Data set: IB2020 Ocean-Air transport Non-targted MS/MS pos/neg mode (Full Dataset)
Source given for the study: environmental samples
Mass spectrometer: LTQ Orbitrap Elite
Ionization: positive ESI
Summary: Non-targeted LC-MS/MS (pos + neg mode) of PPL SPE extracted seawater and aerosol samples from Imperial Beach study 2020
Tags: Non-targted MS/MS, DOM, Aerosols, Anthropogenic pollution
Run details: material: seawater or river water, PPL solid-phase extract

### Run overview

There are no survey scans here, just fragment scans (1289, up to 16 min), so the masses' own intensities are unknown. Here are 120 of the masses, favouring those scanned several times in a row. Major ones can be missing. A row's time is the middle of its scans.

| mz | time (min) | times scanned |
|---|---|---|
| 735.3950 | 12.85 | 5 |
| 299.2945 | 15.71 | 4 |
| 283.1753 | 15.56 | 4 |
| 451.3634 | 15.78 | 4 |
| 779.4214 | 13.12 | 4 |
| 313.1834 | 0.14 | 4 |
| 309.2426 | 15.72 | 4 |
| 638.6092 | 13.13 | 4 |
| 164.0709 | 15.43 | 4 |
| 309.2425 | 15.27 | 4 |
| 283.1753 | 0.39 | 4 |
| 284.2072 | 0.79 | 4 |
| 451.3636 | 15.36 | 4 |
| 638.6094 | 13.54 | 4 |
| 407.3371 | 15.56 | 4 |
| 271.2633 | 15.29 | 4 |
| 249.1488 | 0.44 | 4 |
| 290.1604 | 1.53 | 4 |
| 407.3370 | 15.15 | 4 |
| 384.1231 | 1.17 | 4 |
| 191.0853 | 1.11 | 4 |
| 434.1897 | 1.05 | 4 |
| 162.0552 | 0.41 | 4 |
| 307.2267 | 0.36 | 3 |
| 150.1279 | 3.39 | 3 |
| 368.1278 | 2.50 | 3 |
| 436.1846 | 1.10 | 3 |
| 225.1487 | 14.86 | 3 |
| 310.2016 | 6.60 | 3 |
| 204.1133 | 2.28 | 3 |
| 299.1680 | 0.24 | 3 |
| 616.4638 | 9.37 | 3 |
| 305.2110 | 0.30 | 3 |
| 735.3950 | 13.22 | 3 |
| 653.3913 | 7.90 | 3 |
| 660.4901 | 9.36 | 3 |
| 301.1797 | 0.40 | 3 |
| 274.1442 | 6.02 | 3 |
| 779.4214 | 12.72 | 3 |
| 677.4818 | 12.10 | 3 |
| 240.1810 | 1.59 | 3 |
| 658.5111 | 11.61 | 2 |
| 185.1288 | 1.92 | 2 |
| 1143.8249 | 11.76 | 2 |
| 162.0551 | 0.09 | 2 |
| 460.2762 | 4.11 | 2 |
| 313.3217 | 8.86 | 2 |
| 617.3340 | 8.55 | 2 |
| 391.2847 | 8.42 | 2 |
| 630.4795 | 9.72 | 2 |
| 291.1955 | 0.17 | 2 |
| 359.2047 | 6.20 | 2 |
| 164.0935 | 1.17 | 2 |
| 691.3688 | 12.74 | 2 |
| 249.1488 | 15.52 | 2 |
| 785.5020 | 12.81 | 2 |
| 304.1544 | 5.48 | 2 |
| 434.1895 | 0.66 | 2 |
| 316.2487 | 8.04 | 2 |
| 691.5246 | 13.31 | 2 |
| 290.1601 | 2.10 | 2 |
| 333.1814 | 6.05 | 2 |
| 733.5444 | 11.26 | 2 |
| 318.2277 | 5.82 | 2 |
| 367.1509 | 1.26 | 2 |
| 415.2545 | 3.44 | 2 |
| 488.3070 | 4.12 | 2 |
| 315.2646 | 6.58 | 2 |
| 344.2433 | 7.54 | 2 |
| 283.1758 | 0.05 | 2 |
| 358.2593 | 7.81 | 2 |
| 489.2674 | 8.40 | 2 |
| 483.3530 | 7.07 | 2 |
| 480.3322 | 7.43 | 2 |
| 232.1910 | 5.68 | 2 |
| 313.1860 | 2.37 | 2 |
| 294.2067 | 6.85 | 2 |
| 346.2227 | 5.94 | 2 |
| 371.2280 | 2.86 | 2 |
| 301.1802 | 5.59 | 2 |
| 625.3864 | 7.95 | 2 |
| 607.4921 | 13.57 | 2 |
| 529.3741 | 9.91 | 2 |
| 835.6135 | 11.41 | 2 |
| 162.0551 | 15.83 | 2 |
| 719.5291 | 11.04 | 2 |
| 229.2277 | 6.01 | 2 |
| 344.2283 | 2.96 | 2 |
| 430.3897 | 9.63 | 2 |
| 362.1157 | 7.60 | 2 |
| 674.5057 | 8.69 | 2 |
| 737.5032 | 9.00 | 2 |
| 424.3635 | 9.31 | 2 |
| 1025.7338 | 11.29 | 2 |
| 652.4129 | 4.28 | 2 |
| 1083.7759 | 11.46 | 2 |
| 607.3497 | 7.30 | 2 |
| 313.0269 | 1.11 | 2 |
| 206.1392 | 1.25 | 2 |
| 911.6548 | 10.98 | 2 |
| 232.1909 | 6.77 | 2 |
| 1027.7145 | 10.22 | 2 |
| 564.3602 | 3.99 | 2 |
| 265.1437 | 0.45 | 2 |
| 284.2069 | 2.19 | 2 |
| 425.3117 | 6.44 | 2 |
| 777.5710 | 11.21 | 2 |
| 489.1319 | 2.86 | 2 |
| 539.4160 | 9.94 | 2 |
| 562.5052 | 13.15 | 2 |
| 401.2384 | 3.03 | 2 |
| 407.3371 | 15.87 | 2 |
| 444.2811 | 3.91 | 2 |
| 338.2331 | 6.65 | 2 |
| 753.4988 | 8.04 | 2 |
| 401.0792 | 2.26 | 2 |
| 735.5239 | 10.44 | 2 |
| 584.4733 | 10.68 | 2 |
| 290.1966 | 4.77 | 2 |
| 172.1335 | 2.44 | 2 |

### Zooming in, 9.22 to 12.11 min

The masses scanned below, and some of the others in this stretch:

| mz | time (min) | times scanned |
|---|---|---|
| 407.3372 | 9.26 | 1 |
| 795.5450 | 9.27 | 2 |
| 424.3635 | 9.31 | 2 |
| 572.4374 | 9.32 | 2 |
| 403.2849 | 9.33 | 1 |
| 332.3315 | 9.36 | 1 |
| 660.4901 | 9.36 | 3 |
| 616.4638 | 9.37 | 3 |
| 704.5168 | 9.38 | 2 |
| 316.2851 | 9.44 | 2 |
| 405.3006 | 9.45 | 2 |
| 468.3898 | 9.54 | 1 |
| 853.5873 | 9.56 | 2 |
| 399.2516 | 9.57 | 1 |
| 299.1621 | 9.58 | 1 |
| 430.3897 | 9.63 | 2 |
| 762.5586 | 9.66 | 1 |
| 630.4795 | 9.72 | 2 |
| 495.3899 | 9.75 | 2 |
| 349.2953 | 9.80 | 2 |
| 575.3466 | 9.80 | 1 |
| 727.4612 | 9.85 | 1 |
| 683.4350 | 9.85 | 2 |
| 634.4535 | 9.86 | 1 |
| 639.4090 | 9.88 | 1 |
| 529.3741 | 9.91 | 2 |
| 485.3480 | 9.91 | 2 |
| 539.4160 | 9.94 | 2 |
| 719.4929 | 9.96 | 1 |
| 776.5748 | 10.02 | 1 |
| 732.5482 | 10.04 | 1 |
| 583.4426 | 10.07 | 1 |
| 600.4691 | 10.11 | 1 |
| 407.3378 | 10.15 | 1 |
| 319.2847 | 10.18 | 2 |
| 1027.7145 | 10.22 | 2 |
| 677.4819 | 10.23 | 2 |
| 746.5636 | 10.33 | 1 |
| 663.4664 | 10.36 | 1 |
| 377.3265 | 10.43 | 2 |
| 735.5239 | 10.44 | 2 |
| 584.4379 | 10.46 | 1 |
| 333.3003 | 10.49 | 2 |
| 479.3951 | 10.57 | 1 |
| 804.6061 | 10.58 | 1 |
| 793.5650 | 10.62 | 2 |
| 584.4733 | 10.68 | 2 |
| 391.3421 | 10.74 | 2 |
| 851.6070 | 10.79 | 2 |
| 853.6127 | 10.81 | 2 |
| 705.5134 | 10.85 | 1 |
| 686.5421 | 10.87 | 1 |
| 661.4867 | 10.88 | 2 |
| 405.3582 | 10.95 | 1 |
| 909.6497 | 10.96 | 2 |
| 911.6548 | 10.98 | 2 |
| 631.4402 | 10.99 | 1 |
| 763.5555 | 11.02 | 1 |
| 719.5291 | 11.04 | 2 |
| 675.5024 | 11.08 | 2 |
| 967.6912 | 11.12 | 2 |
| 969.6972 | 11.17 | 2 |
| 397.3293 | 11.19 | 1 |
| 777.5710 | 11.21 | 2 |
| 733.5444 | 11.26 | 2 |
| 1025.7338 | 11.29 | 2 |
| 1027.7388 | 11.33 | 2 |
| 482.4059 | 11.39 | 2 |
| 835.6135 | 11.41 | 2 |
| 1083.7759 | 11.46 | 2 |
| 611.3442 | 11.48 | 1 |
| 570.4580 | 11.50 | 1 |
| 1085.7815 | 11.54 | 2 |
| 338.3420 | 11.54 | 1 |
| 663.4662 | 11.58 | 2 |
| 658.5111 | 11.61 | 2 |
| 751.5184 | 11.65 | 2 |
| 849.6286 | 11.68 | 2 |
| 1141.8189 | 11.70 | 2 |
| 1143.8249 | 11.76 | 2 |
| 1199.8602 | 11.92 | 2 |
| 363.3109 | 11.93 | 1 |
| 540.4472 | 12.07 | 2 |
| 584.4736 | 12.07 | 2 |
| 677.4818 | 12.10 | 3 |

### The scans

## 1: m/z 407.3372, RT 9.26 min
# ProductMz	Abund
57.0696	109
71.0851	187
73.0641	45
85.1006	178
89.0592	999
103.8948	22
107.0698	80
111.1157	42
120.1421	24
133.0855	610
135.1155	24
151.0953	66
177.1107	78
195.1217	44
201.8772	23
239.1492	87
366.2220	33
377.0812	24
[M+H]+ of C22H46O6. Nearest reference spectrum Laureth-5, CCCCCCCCCCCCOCCOCCOCCOCCOCCO; the fit is partial, so an isomer is as likely. Chain isomers are possible. Belongs to Organooxygen compounds.
Assigned peaks: m/z 57.0696 C4H9+ | m/z 71.0851 C5H11+ | m/z 73.0641 C4H9O+ | m/z 85.1006 C6H13+ | m/z 111.1157 C8H15+ | m/z 151.0953 C6H15O4+ | m/z 195.1217 C8H19O5+

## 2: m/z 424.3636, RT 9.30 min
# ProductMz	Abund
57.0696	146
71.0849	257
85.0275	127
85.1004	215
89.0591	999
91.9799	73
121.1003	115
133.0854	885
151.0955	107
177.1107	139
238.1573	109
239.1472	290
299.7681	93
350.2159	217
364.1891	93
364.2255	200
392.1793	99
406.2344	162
Appears at about the same time as scan 1, and the two masses fit one molecule, C22H46O6, as [M+H]+ there and [M+NH4]+ here. The ion is then C22H50NO6+.
Assigned peaks: m/z 57.0696 C4H9+ | m/z 71.0849 C5H11+ | m/z 85.0275 C4H5O2+ | m/z 85.1004 C6H13+ | m/z 121.1003 C9H13+ | m/z 151.0955 C6H15O4+ | m/z 239.1472 C10H23O6+

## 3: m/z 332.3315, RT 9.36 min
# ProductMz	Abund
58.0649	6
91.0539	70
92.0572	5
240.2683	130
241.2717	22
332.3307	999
[M]+ of C23H42N: Benzyl-dimethyl-tetradecylammonium, CCCCCCCCCCCCCC[N+](C)(C)Cc1ccccc1, or an isomer much like it. (p = 0.96). Likely class: Benzene and substituted derivatives.
Assigned peaks: m/z 58.0649 C3H8N+ | m/z 91.0539 C7H7+ | m/z 240.2683 C16H34N+ (C7H8 lost) | m/z 332.3307 C23H42N+ precursor

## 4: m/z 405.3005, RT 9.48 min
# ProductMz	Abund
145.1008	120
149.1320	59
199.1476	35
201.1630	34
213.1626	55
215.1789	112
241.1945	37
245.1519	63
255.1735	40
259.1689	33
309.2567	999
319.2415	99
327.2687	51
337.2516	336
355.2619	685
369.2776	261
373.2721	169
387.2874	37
[M+H]+ of C25H40O4. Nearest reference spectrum methyl (3alpha)-3-hydroxy-12-oxocholan-24-oate, COC(=O)CCC(C)C1CCC2C3CCC4CC(O)CCC4(C)C3CC(=O)C12C; the fit is partial, so an isomer is as likely. Compound class: Lipids and lipid-like molecules > Steroids and steroid derivatives.
Assigned peaks: m/z 145.1008 C11H13+ | m/z 149.1320 C11H17+ | m/z 199.1476 C15H19+ | m/z 201.1630 C15H21+ | m/z 213.1626 C16H21+ | m/z 215.1789 C16H23+ | m/z 241.1945 C18H25+ | m/z 245.1519 C16H21O2+ | m/z 259.1689 C17H23O2+ | m/z 309.2567 C23H33+ | m/z 319.2415 C24H31+ | m/z 337.2516 C24H33O+ | m/z 355.2619 C24H35O2+ | m/z 369.2776 C25H37O2+ (2 H2O lost) | m/z 373.2721 C24H37O3+ (CH4O lost) | m/z 387.2874 C25H39O3+ (H2O lost)

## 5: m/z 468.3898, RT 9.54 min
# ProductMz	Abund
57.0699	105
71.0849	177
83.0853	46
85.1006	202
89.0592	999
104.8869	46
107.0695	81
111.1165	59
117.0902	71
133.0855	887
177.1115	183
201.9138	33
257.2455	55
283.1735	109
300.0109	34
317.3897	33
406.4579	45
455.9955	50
[M+NH4]+ of C24H50O7; a weak lead is Hexaethylene glycol monododecyl ether, CCCCCCCCCCCCOCCOCCOCCOCCOCCOCCO or something close to it. (p = 0.54). Likely class: Organooxygen compounds.
Assigned peaks: m/z 57.0699 C4H9+ | m/z 71.0849 C5H11+ | m/z 83.0853 C6H11+ | m/z 85.1006 C6H13+ | m/z 107.0695 C4H11O3+ | m/z 111.1165 C8H15+ | m/z 117.0902 C6H13O2+ | m/z 283.1735 C12H27O7+

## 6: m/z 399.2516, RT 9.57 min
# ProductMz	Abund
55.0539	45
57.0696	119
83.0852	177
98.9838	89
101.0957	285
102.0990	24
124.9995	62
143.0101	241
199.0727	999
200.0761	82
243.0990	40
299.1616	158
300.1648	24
Putatively Tri(butoxyethyl)phosphate (C18H39O7P, [M+H]+): CCCCOCCOP(=O)(OCCOCCCC)OCCOCCCC. Class: Organic acids and derivatives > Organic phosphoric acids and derivatives.
Assigned peaks: m/z 57.0696 C4H9+ | m/z 83.0852 C6H11+ | m/z 98.9838 H4O4P+ | m/z 101.0957 C6H13O+ | m/z 124.9995 C2H6O4P+ | m/z 143.0101 C2H8O5P+ | m/z 199.0727 C6H16O5P+ | m/z 243.0990 C8H20O6P+ | m/z 299.1616 C12H28O6P+

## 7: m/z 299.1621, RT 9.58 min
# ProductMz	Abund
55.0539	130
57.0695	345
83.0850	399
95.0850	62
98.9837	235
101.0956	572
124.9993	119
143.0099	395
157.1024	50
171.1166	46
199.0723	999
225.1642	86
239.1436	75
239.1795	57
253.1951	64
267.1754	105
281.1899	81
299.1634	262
C12H27O6P, [M+H]+: Bis(2-butoxyethyl) hydrogen phosphate or an isomer (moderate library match). CCCCOCCOP(=O)(O)OCCOCCCC.
Assigned peaks: m/z 55.0539 C4H7+ | m/z 57.0695 C4H9+ | m/z 83.0850 C6H11+ | m/z 98.9837 H4O4P+ | m/z 101.0956 C6H13O+ | m/z 143.0099 C2H8O5P+ | m/z 199.0723 C6H16O5P+ | m/z 299.1634 C12H28O6P+ precursor

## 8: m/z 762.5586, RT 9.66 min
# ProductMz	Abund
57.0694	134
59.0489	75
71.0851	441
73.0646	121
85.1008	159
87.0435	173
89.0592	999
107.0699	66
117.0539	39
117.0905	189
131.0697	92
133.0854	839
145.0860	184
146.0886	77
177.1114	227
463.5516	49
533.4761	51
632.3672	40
Likely formula C37H76O14 ([M+NH4]+, ion C37H80NO14+). (p = 0.84). Likely class: Organooxygen compounds.
Assigned peaks: m/z 57.0694 C4H9+ | m/z 59.0489 C3H7O+ | m/z 71.0851 C5H11+ | m/z 73.0646 C4H9O+ | m/z 85.1008 C6H13+ | m/z 87.0435 C4H7O2+ | m/z 89.0592 C4H9O2+ | m/z 107.0699 C4H11O3+ | m/z 117.0905 C6H13O2+ | m/z 131.0697 C6H11O3+ | m/z 133.0854 C6H13O3+ | m/z 145.0860 C7H13O3+ | m/z 177.1114 C8H17O4+ | m/z 533.4761 C31H65O6+
Ranked candidates for C37H76O14 [M+NH4]+: 46% CCCCCCCCCCCOCCOCCOCCOCCOCCOCCOCCOCCOCCOCCOCCOCCOCCO | 54% not listed

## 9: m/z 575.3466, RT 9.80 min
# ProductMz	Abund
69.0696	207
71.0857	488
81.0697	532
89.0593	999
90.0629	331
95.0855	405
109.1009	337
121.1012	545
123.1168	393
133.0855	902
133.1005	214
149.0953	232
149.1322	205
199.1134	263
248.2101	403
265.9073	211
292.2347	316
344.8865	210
Best ion formula, uncertain: C26H55O11S+. The call may need more than this one scan. (p = 0.60).
Assigned peaks: m/z 69.0696 C5H9+ | m/z 71.0857 C5H11+ | m/z 81.0697 C6H9+ | m/z 89.0593 C4H9O2+ | m/z 95.0855 C7H11+ | m/z 109.1009 C8H13+ | m/z 121.1012 C9H13+ | m/z 123.1168 C9H15+ | m/z 133.0855 C6H13O3+ | m/z 133.1005 C10H13+ | m/z 149.0953 C10H13O+ | m/z 149.1322 C11H17+ | m/z 199.1134 C11H19OS+
Ranked candidates for C26H54O11S [M+H]+: 32% CCCCCCCCCCCCOCCOCCOCCOCCOCCOCCOCCOS(=O)(=O)O | 68% not listed

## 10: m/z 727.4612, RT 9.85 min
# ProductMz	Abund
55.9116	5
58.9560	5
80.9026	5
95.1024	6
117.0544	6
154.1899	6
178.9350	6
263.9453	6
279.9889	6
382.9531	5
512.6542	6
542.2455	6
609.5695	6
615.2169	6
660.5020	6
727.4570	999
Ion formula C37H68NaO12+; adduct and structure open. This ion alone may not settle the call.

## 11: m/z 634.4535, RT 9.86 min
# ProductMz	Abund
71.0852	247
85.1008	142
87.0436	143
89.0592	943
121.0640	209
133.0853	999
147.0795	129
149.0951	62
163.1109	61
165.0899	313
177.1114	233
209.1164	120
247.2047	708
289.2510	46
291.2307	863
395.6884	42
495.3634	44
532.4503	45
[M+NH4]+ of C33H60O10. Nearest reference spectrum Nonoxynol-9, CCCCCCCCCc1ccc(OCCOCCOCCOCCOCCOCCOCCOCCOCCO)cc1; the fit is partial, so an isomer is as likely. Class: Benzenoids / Phenol ethers.
Assigned peaks: m/z 71.0852 C5H11+ | m/z 85.1008 C6H13+ | m/z 87.0436 C4H7O2+ | m/z 89.0592 C4H9O2+ | m/z 121.0640 C8H9O+ | m/z 133.0853 C6H13O3+ | m/z 147.0795 C10H11O+ | m/z 149.0951 C10H13O+ | m/z 163.1109 C11H15O+ | m/z 165.0899 C10H13O2+ | m/z 177.1114 C8H17O4+ | m/z 209.1164 C12H17O3+ | m/z 247.2047 C17H27O+ | m/z 291.2307 C19H31O2+

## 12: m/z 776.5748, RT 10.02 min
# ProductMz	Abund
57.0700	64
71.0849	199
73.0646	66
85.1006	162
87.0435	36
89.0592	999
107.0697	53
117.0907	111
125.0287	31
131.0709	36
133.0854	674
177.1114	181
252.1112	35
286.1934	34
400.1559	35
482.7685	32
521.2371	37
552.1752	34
Best ion formula, uncertain: C38H82NO14+. (p = 0.50). Likely class: Organooxygen compounds.
Assigned peaks: m/z 57.0700 C4H9+ | m/z 71.0849 C5H11+ | m/z 73.0646 C4H9O+ | m/z 85.1006 C6H13+ | m/z 89.0592 C4H9O2+ | m/z 107.0697 C4H11O3+ | m/z 117.0907 C6H13O2+ | m/z 133.0854 C6H13O3+ | m/z 177.1114 C8H17O4+
Ranked candidates for C38H78O14 [M+NH4]+: 42% CCCCCCCCCCCCOCCOCCOCCOCCOCCOCCOCCOCCOCCOCCOCCOCCOCCO | 58% not listed

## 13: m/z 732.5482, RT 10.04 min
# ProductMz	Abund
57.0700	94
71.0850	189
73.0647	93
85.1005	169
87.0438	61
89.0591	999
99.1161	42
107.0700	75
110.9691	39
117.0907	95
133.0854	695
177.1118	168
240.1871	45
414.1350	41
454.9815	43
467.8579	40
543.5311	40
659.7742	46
[M+NH4]+ of C36H74O13; a weak lead is CCCCCCCCCCCCOCCOCCOCCOCCOCCOCCOCCOCCOCCOCCOCCOCCO or something close to it. (p = 0.54). Likely class: Organooxygen compounds.
Assigned peaks: m/z 57.0700 C4H9+ | m/z 71.0850 C5H11+ | m/z 73.0647 C4H9O+ | m/z 85.1005 C6H13+ | m/z 87.0438 C4H7O2+ | m/z 89.0591 C4H9O2+ | m/z 99.1161 C7H15+ | m/z 107.0700 C4H11O3+ | m/z 117.0907 C6H13O2+ | m/z 133.0854 C6H13O3+ | m/z 177.1118 C8H17O4+

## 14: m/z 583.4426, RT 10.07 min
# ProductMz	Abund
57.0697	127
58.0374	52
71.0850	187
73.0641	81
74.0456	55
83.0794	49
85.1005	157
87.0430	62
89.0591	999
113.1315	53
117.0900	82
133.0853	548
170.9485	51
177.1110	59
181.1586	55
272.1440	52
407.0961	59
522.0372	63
[M+H]+ of C30H62O10; probably Polidocanol, CCCCCCCCCCCCOCCOCCOCCOCCOCCOCCOCCOCCOCCO or a near isomer. (p = 0.84). Likely class: Organooxygen compounds.
Assigned peaks: m/z 57.0697 C4H9+ | m/z 71.0850 C5H11+ | m/z 73.0641 C4H9O+ | m/z 85.1005 C6H13+ | m/z 87.0430 C4H7O2+ | m/z 89.0591 C4H9O2+ | m/z 113.1315 C8H17+ | m/z 117.0900 C6H13O2+ | m/z 133.0853 C6H13O3+ | m/z 177.1110 C8H17O4+ | m/z 181.1586 C12H21O+

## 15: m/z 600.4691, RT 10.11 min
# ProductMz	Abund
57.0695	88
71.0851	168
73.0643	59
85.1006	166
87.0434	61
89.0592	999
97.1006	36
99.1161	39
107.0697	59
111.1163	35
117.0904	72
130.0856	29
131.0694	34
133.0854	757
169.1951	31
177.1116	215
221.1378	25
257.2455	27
Appears at about the same time as scan 14, and the two masses fit one molecule, C30H62O10, as [M+H]+ there and [M+NH4]+ here. Neutral formula C30H62O10 ([M+NH4]+); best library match Polidocanol, SMILES CCCCCCCCCCCCOCCOCCOCCOCCOCCOCCOCCOCCOCCO. Branching and double-bond position are not determined by this spectrum. Class: Organic oxygen compounds > Organooxygen compounds.
Assigned peaks: m/z 57.0695 C4H9+ | m/z 71.0851 C5H11+ | m/z 73.0643 C4H9O+ | m/z 85.1006 C6H13+ | m/z 87.0434 C4H7O2+ | m/z 89.0592 C4H9O2+ | m/z 97.1006 C7H13+ | m/z 99.1161 C7H15+ | m/z 107.0697 C4H11O3+ | m/z 111.1163 C8H15+ | m/z 117.0904 C6H13O2+ | m/z 131.0694 C6H11O3+ | m/z 133.0854 C6H13O3+ | m/z 169.1951 C12H25+ | m/z 177.1116 C8H17O4+ | m/z 221.1378 C10H21O5+

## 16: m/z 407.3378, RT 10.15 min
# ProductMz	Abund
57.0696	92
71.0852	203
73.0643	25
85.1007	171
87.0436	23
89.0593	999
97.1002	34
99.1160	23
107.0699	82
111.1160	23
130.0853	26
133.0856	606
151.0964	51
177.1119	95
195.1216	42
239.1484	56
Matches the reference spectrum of Laureth-5. Formula C22H46O6, ion [M+H]+, structure CCCCCCCCCCCCOCCOCCOCCOCCOCCO. The spectrum does not place double bonds or branches. Compound class: Organooxygen compounds.
Assigned peaks: m/z 57.0696 C4H9+ | m/z 71.0852 C5H11+ | m/z 73.0643 C4H9O+ | m/z 85.1007 C6H13+ | m/z 87.0436 C4H7O2+ | m/z 97.1002 C7H13+ | m/z 99.1160 C7H15+ | m/z 111.1160 C8H15+ | m/z 151.0964 C6H15O4+ | m/z 195.1216 C8H19O5+ | m/z 239.1484 C10H23O6+

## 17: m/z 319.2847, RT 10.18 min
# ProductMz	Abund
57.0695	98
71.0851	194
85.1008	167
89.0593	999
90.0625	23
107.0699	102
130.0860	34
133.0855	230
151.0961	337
Neutral formula C18H38O4 ([M+H]+); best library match Triethylene Glycol Monododecyl Ether, SMILES CCCCCCCCCCCCOCCOCCOCCO. The spectrum does not place double bonds or branches.
Assigned peaks: m/z 57.0695 C4H9+ | m/z 71.0851 C5H11+ | m/z 85.1008 C6H13+ | m/z 107.0699 C4H11O3+ | m/z 151.0961 C6H15O4+

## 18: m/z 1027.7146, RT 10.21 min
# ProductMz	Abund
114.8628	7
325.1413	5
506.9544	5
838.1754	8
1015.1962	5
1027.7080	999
Best ion formula, uncertain: C51H104NaO18+. This ion alone may not settle the call.

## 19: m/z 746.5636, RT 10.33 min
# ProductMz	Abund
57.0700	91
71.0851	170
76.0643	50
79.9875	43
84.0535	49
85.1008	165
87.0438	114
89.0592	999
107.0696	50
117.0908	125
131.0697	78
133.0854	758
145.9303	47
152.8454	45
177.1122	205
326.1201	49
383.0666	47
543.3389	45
Likely formula C37H76O13 ([M+NH4]+, ion C37H80NO13+). (p = 0.84). Likely class: Organooxygen compounds.
Assigned peaks: m/z 57.0700 C4H9+ | m/z 71.0851 C5H11+ | m/z 85.1008 C6H13+ | m/z 87.0438 C4H7O2+ | m/z 89.0592 C4H9O2+ | m/z 107.0696 C4H11O3+ | m/z 117.0908 C6H13O2+ | m/z 131.0697 C6H11O3+ | m/z 133.0854 C6H13O3+ | m/z 177.1122 C8H17O4+
Ranked candidates for C37H76O13 [M+NH4]+: 46% CCCCCCCCCCCCCOCCOCCOCCOCCOCCOCCOCCOCCOCCOCCOCCOCCO | 4% CC(C)CCCCCCCCCCOCCOCCOCCOCCOCCOCCOCCOCCOCCOCCOCCOCCO | 50% not listed

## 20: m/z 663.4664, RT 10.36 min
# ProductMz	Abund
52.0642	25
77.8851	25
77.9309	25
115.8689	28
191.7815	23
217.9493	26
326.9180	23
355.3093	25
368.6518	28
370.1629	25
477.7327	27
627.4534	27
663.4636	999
Ion formula C33H68NaO11+; adduct and structure open. This ion alone may not settle the call.

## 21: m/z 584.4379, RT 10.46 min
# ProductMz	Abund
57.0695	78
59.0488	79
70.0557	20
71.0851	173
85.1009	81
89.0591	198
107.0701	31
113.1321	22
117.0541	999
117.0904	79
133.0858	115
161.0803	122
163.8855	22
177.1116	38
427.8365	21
[M+NH4]+ of C29H58O10; a weak lead is CCCCCCCCCCCCOCCOCCOCCOCCOCCOCCOCCOCC(=O)OC or something close to it. (p = 0.59). Likely class: Carboxylic acids and derivatives.
Assigned peaks: m/z 57.0695 C4H9+ | m/z 59.0488 C3H7O+ | m/z 71.0851 C5H11+ | m/z 85.1009 C6H13+ | m/z 89.0591 C4H9O2+ | m/z 117.0541 C5H9O3+ | m/z 117.0904 C6H13O2+ | m/z 133.0858 C6H13O3+ | m/z 161.0803 C7H13O4+

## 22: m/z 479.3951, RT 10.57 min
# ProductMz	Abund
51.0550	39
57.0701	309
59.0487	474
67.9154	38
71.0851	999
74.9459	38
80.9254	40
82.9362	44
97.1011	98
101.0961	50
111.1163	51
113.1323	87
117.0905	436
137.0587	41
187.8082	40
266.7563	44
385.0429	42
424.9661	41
Likely formula C26H54O7 ([M+H]+, ion C26H55O7+). (p = 0.94). Likely class: Organooxygen compounds.
Assigned peaks: m/z 57.0701 C4H9+ | m/z 59.0487 C3H7O+ | m/z 71.0851 C5H11+ | m/z 97.1011 C7H13+ | m/z 101.0961 C6H13O+ | m/z 111.1163 C8H15+ | m/z 113.1323 C8H17+ | m/z 117.0905 C6H13O2+ | m/z 137.0587 C8H9O2+
Ranked candidates for C26H54O7 [M+H]+: 10% CCCCCCCCOCC(C)OCC(C)OCC(C)OCC(C)OCC(C)OCC(C)O (in silico) | 7% CCCCC(CC)COCC(C)OCC(C)OCC(C)OCC(C)OCC(C)OCC(C)O (in silico) | 5% CCCCCCCCOC(C)COC(C)COC(C)COC(C)COC(C)COC(C)CO | 78% not listed

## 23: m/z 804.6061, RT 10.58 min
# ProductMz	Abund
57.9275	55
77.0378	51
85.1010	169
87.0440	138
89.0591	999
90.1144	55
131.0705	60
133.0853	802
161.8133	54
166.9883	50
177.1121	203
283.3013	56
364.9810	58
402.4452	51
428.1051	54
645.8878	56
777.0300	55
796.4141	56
Likely formula C40H82O14 ([M+NH4]+, ion C40H86NO14+). (p = 0.87). Likely class: Organooxygen compounds. A better scan would help confirm this.
Assigned peaks: m/z 77.0378 C6H5+ | m/z 85.1010 C6H13+ | m/z 87.0440 C4H7O2+ | m/z 89.0591 C4H9O2+ | m/z 131.0705 C6H11O3+ | m/z 133.0853 C6H13O3+ | m/z 177.1121 C8H17O4+
Ranked candidates for C40H82O14 [M+NH4]+: 40% CCCCCCCCCCCCCCOCCOCCOCCOCCOCCOCCOCCOCCOCCOCCOCCOCCOCCO | 60% not listed

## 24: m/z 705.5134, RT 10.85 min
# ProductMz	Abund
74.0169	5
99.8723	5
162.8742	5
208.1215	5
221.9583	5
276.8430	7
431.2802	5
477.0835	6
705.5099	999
Ion formula C36H74NaO11+; adduct and structure open. This ion alone may not settle the call.

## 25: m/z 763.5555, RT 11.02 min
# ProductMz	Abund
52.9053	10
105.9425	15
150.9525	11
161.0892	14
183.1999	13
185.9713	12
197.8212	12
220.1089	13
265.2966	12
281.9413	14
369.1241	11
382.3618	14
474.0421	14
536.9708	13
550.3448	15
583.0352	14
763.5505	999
Best ion formula, uncertain: C39H80NaO12+. This ion alone may not settle the call.

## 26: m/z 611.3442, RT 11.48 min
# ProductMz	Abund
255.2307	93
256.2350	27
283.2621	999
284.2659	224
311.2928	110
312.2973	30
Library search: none. Ranked ion formulas (unconfirmed): C32H51O11+, score 0.21.

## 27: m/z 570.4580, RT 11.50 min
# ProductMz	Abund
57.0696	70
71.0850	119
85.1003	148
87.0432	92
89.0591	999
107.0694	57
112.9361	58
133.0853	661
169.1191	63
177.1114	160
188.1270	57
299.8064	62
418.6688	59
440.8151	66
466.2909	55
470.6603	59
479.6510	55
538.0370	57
Likely formula C29H60O9 ([M+NH4]+, ion C29H64NO9+). (p = 0.95). Likely class: Organooxygen compounds.
Assigned peaks: m/z 57.0696 C4H9+ | m/z 71.0850 C5H11+ | m/z 85.1003 C6H13+ | m/z 87.0432 C4H7O2+ | m/z 89.0591 C4H9O2+ | m/z 107.0694 C4H11O3+ | m/z 133.0853 C6H13O3+ | m/z 177.1114 C8H17O4+ | m/z 188.1270 C9H18NO3+
Ranked candidates for C29H60O9 [M+NH4]+: 54% CCCCCCCCCCCCCOCCOCCOCCOCCOCCOCCOCCOCCO | 5% CC(C)CCCCCCCCCCOCCOCCOCCOCCOCCOCCOCCOCCO | 4% CCCCCCCCCCCC(C)OCCOCCOCCOCCOCCOCCOCCOCCO | 37% not listed

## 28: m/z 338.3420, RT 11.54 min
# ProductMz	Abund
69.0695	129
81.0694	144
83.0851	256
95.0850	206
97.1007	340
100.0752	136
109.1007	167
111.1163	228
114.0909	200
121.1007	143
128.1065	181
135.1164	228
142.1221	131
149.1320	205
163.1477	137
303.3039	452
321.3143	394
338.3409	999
[M+H]+ of FA 22:1 amide, C22H43NO; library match, given at the level the spectrum supports. Class: fatty acid amide.
Assigned peaks: m/z 81.0694 C6H9+ | m/z 83.0851 C6H11+ | m/z 95.0850 C7H11+ | m/z 97.1007 C7H13+ | m/z 100.0752 C5H10NO+ | m/z 109.1007 C8H13+ | m/z 111.1163 C8H15+ | m/z 114.0909 C6H12NO+ | m/z 121.1007 C9H13+ | m/z 128.1065 C7H14NO+ | m/z 135.1164 C10H15+ | m/z 142.1221 C8H16NO+ | m/z 149.1320 C11H17+ | m/z 163.1477 C12H19+ | m/z 303.3039 C22H39+ (H2O + NH3 lost) | m/z 321.3143 C22H41O+ (NH3 lost) | m/z 338.3409 C22H44NO+ precursor

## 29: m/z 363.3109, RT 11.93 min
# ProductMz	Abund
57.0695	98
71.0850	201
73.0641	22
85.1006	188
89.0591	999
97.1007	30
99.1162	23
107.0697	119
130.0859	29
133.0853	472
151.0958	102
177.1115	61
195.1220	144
[M+H]+ of C20H42O5: 3,6,9,12-Tetraoxatetracosan-1-ol, CCCCCCCCCCCCOCCOCCOCCOCCO, or an isomer much like it. (p = 0.93). Likely class: Organooxygen compounds.
Assigned peaks: m/z 57.0695 C4H9+ | m/z 71.0850 C5H11+ | m/z 85.1006 C6H13+ | m/z 107.0697 C4H11O3+ | m/z 151.0958 C6H15O4+ | m/z 195.1220 C8H19O5+
Ranked candidates for C20H42O5 [M+H]+: 44% 3,6,9,12-Tetraoxatetracosan-1-ol, CCCCCCCCCCCCOCCOCCOCCOCCO | 56% not listed

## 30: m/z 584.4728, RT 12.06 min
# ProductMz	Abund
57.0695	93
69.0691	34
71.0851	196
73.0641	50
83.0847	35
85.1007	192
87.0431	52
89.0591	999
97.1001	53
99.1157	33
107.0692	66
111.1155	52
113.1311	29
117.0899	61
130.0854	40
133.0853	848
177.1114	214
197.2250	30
[M+NH4]+ of C30H62O9; a weak lead is CCCCCCCCCCCCCCOCCOCCOCCOCCOCCOCCOCCOCCO or something close to it. (p = 0.53). Likely class: Organooxygen compounds.
Assigned peaks: m/z 57.0695 C4H9+ | m/z 71.0851 C5H11+ | m/z 73.0641 C4H9O+ | m/z 85.1007 C6H13+ | m/z 87.0431 C4H7O2+ | m/z 89.0591 C4H9O2+ | m/z 97.1001 C7H13+ | m/z 107.0692 C4H11O3+ | m/z 111.1155 C8H15+ | m/z 117.0899 C6H13O2+ | m/z 133.0853 C6H13O3+ | m/z 177.1114 C8H17O4+
Ranked candidates for C30H62O9 [M+NH4]+: 36% CCCCCCCCCCCCCCOCCOCCOCCOCCOCCOCCOCCOCCO | 64% not listed

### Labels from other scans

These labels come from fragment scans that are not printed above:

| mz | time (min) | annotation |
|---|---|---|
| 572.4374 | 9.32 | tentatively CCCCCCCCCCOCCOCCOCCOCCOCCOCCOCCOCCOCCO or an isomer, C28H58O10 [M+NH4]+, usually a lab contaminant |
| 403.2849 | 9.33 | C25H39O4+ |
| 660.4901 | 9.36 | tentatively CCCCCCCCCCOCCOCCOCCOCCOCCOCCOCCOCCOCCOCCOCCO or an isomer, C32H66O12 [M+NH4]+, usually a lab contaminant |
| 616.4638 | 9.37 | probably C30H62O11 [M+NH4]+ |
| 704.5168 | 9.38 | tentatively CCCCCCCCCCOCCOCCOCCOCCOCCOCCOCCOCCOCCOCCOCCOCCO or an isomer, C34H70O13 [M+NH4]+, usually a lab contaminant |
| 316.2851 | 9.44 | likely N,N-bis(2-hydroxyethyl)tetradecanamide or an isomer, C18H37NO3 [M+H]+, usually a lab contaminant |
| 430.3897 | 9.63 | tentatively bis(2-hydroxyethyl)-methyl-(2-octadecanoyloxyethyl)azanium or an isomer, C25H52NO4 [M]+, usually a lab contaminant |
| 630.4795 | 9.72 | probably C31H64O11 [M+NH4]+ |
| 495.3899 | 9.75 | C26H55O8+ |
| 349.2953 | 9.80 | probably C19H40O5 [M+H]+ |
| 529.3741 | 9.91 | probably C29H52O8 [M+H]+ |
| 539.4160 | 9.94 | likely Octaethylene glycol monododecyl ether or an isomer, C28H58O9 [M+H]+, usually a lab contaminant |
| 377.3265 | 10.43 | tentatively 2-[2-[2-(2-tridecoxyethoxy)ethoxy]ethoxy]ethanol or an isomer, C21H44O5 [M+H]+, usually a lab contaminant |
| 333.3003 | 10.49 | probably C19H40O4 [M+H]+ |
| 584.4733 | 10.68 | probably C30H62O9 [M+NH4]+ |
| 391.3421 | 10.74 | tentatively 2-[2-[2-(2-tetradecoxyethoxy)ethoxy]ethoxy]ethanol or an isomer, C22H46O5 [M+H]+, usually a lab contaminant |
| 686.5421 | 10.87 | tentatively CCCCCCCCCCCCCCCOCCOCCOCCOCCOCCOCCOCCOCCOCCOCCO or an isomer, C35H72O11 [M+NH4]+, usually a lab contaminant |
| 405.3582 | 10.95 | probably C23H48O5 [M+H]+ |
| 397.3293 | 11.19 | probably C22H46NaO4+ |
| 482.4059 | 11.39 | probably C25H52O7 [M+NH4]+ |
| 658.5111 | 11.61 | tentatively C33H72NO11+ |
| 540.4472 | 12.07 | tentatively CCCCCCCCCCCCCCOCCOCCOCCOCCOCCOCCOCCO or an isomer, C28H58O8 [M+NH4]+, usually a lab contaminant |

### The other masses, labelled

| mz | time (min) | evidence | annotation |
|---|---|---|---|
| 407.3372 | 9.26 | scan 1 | tentatively Laureth-5 or an isomer, C22H46O6 [M+H]+, usually a lab contaminant |
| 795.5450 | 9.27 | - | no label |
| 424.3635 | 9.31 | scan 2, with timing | probably [M+NH4]+ of the molecule that gives 407.3372 (tentatively Laureth-5 or an isomer), usually a lab contaminant |
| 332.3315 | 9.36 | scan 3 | Benzyl-dimethyl-tetradecylammonium or an isomer, C23H42N [M]+, usually a lab contaminant |
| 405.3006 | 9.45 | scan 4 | tentatively methyl (3alpha)-3-hydroxy-12-oxocholan-24-oate or an isomer, C25H40O4 [M+H]+ |
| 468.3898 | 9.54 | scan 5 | tentatively Hexaethylene glycol monododecyl ether or an isomer, C24H50O7 [M+NH4]+, usually a lab contaminant |
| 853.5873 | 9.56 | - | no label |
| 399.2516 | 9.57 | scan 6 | putatively Tri(butoxyethyl)phosphate, C18H39O7P [M+H]+, usually a lab contaminant |
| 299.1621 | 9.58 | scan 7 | tentatively Bis(2-butoxyethyl) hydrogen phosphate or an isomer, C12H27O6P [M+H]+, usually a lab contaminant |
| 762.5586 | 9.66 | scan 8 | probably C37H76O14 [M+NH4]+ |
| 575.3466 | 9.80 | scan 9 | tentatively C26H55O11S+ |
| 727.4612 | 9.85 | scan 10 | probably C37H68NaO12+ |
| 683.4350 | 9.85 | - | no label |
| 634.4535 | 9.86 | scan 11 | tentatively Nonoxynol-9 or an isomer, C33H60O10 [M+NH4]+, usually a lab contaminant |
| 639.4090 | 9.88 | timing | probably [M+Na]+ of the molecule that gives 634.4535 (tentatively Nonoxynol-9 or an isomer), usually a lab contaminant |
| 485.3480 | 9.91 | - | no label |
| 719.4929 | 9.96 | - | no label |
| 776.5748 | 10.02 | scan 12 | tentatively C38H82NO14+ |
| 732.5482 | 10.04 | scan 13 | tentatively CCCCCCCCCCCCOCCOCCOCCOCCOCCOCCOCCOCCOCCOCCOCCOCCO or an isomer, C36H74O13 [M+NH4]+, usually a lab contaminant |
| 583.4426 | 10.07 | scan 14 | likely Polidocanol or an isomer, C30H62O10 [M+H]+, usually a lab contaminant |
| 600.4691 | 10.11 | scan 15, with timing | probably [M+NH4]+ of the molecule that gives 583.4426 (likely Polidocanol or an isomer), usually a lab contaminant |
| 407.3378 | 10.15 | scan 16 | putatively Laureth-5 or an isomer, C22H46O6 [M+H]+, usually a lab contaminant |
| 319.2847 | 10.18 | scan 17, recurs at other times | putatively Triethylene Glycol Monododecyl Ether or an isomer, C18H38O4 [M+H]+, usually a lab contaminant (perhaps background, or a peak's tail) |
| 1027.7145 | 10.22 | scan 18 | tentatively C51H104NaO18+ |
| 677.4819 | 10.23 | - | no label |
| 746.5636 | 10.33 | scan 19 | probably C37H76O13 [M+NH4]+ |
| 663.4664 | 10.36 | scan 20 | probably C33H68NaO11+ |
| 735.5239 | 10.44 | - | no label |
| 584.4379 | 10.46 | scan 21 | tentatively CCCCCCCCCCCCOCCOCCOCCOCCOCCOCCOCCOCC(=O)OC or an isomer, C29H58O10 [M+NH4]+, usually a lab contaminant |
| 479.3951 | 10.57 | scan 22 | probably C26H54O7 [M+H]+, in a PEG-type series, so probably a contaminant |
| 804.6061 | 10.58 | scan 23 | probably C40H82O14 [M+NH4]+ |
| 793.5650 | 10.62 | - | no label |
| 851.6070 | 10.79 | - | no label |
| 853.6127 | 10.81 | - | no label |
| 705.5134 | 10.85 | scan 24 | probably C36H74NaO11+ |
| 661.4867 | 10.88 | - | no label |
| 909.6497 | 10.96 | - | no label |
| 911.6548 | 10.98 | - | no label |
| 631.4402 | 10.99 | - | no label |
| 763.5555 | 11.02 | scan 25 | tentatively C39H80NaO12+ |
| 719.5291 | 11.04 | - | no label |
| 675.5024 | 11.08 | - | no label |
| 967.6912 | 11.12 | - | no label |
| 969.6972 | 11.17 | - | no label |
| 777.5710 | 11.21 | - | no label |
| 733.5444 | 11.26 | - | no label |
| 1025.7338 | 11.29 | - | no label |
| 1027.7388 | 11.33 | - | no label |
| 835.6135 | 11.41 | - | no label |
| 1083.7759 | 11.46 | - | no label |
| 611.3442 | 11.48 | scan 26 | no label |
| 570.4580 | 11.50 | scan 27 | probably C29H60O9 [M+NH4]+ |
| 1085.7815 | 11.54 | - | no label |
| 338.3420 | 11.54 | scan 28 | putatively FA 22:1 amide, C22H43NO [M+H]+, usually a lab contaminant |
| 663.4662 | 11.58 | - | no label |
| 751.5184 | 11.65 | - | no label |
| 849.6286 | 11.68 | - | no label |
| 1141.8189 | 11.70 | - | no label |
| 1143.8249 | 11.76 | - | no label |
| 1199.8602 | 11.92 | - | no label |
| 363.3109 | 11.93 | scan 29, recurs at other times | 3,6,9,12-Tetraoxatetracosan-1-ol or an isomer, C20H42O5 [M+H]+, usually a lab contaminant (perhaps background, or a peak's tail) |
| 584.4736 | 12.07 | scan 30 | tentatively CCCCCCCCCCCCCCOCCOCCOCCOCCOCCOCCOCCOCCO or an isomer, C30H62O9 [M+NH4]+, usually a lab contaminant |
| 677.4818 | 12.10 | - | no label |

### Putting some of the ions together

- At 9.26 min, 2 masses probably come from one molecule, tentatively Laureth-5 or an isomer (C22H46O6), usually a lab contaminant: 407.3372 [M+H]+ and 424.3635 [M+NH4]+.
- At 9.86 min, 2 masses probably come from one molecule, tentatively Nonoxynol-9 or an isomer (C33H60O10), usually a lab contaminant: 634.4535 [M+NH4]+ and 639.4090 [M+Na]+.
- At 10.07 min, 2 masses probably come from one molecule, likely Polidocanol or an isomer (C30H62O10), usually a lab contaminant: 583.4426 [M+H]+ and 600.4691 [M+NH4]+.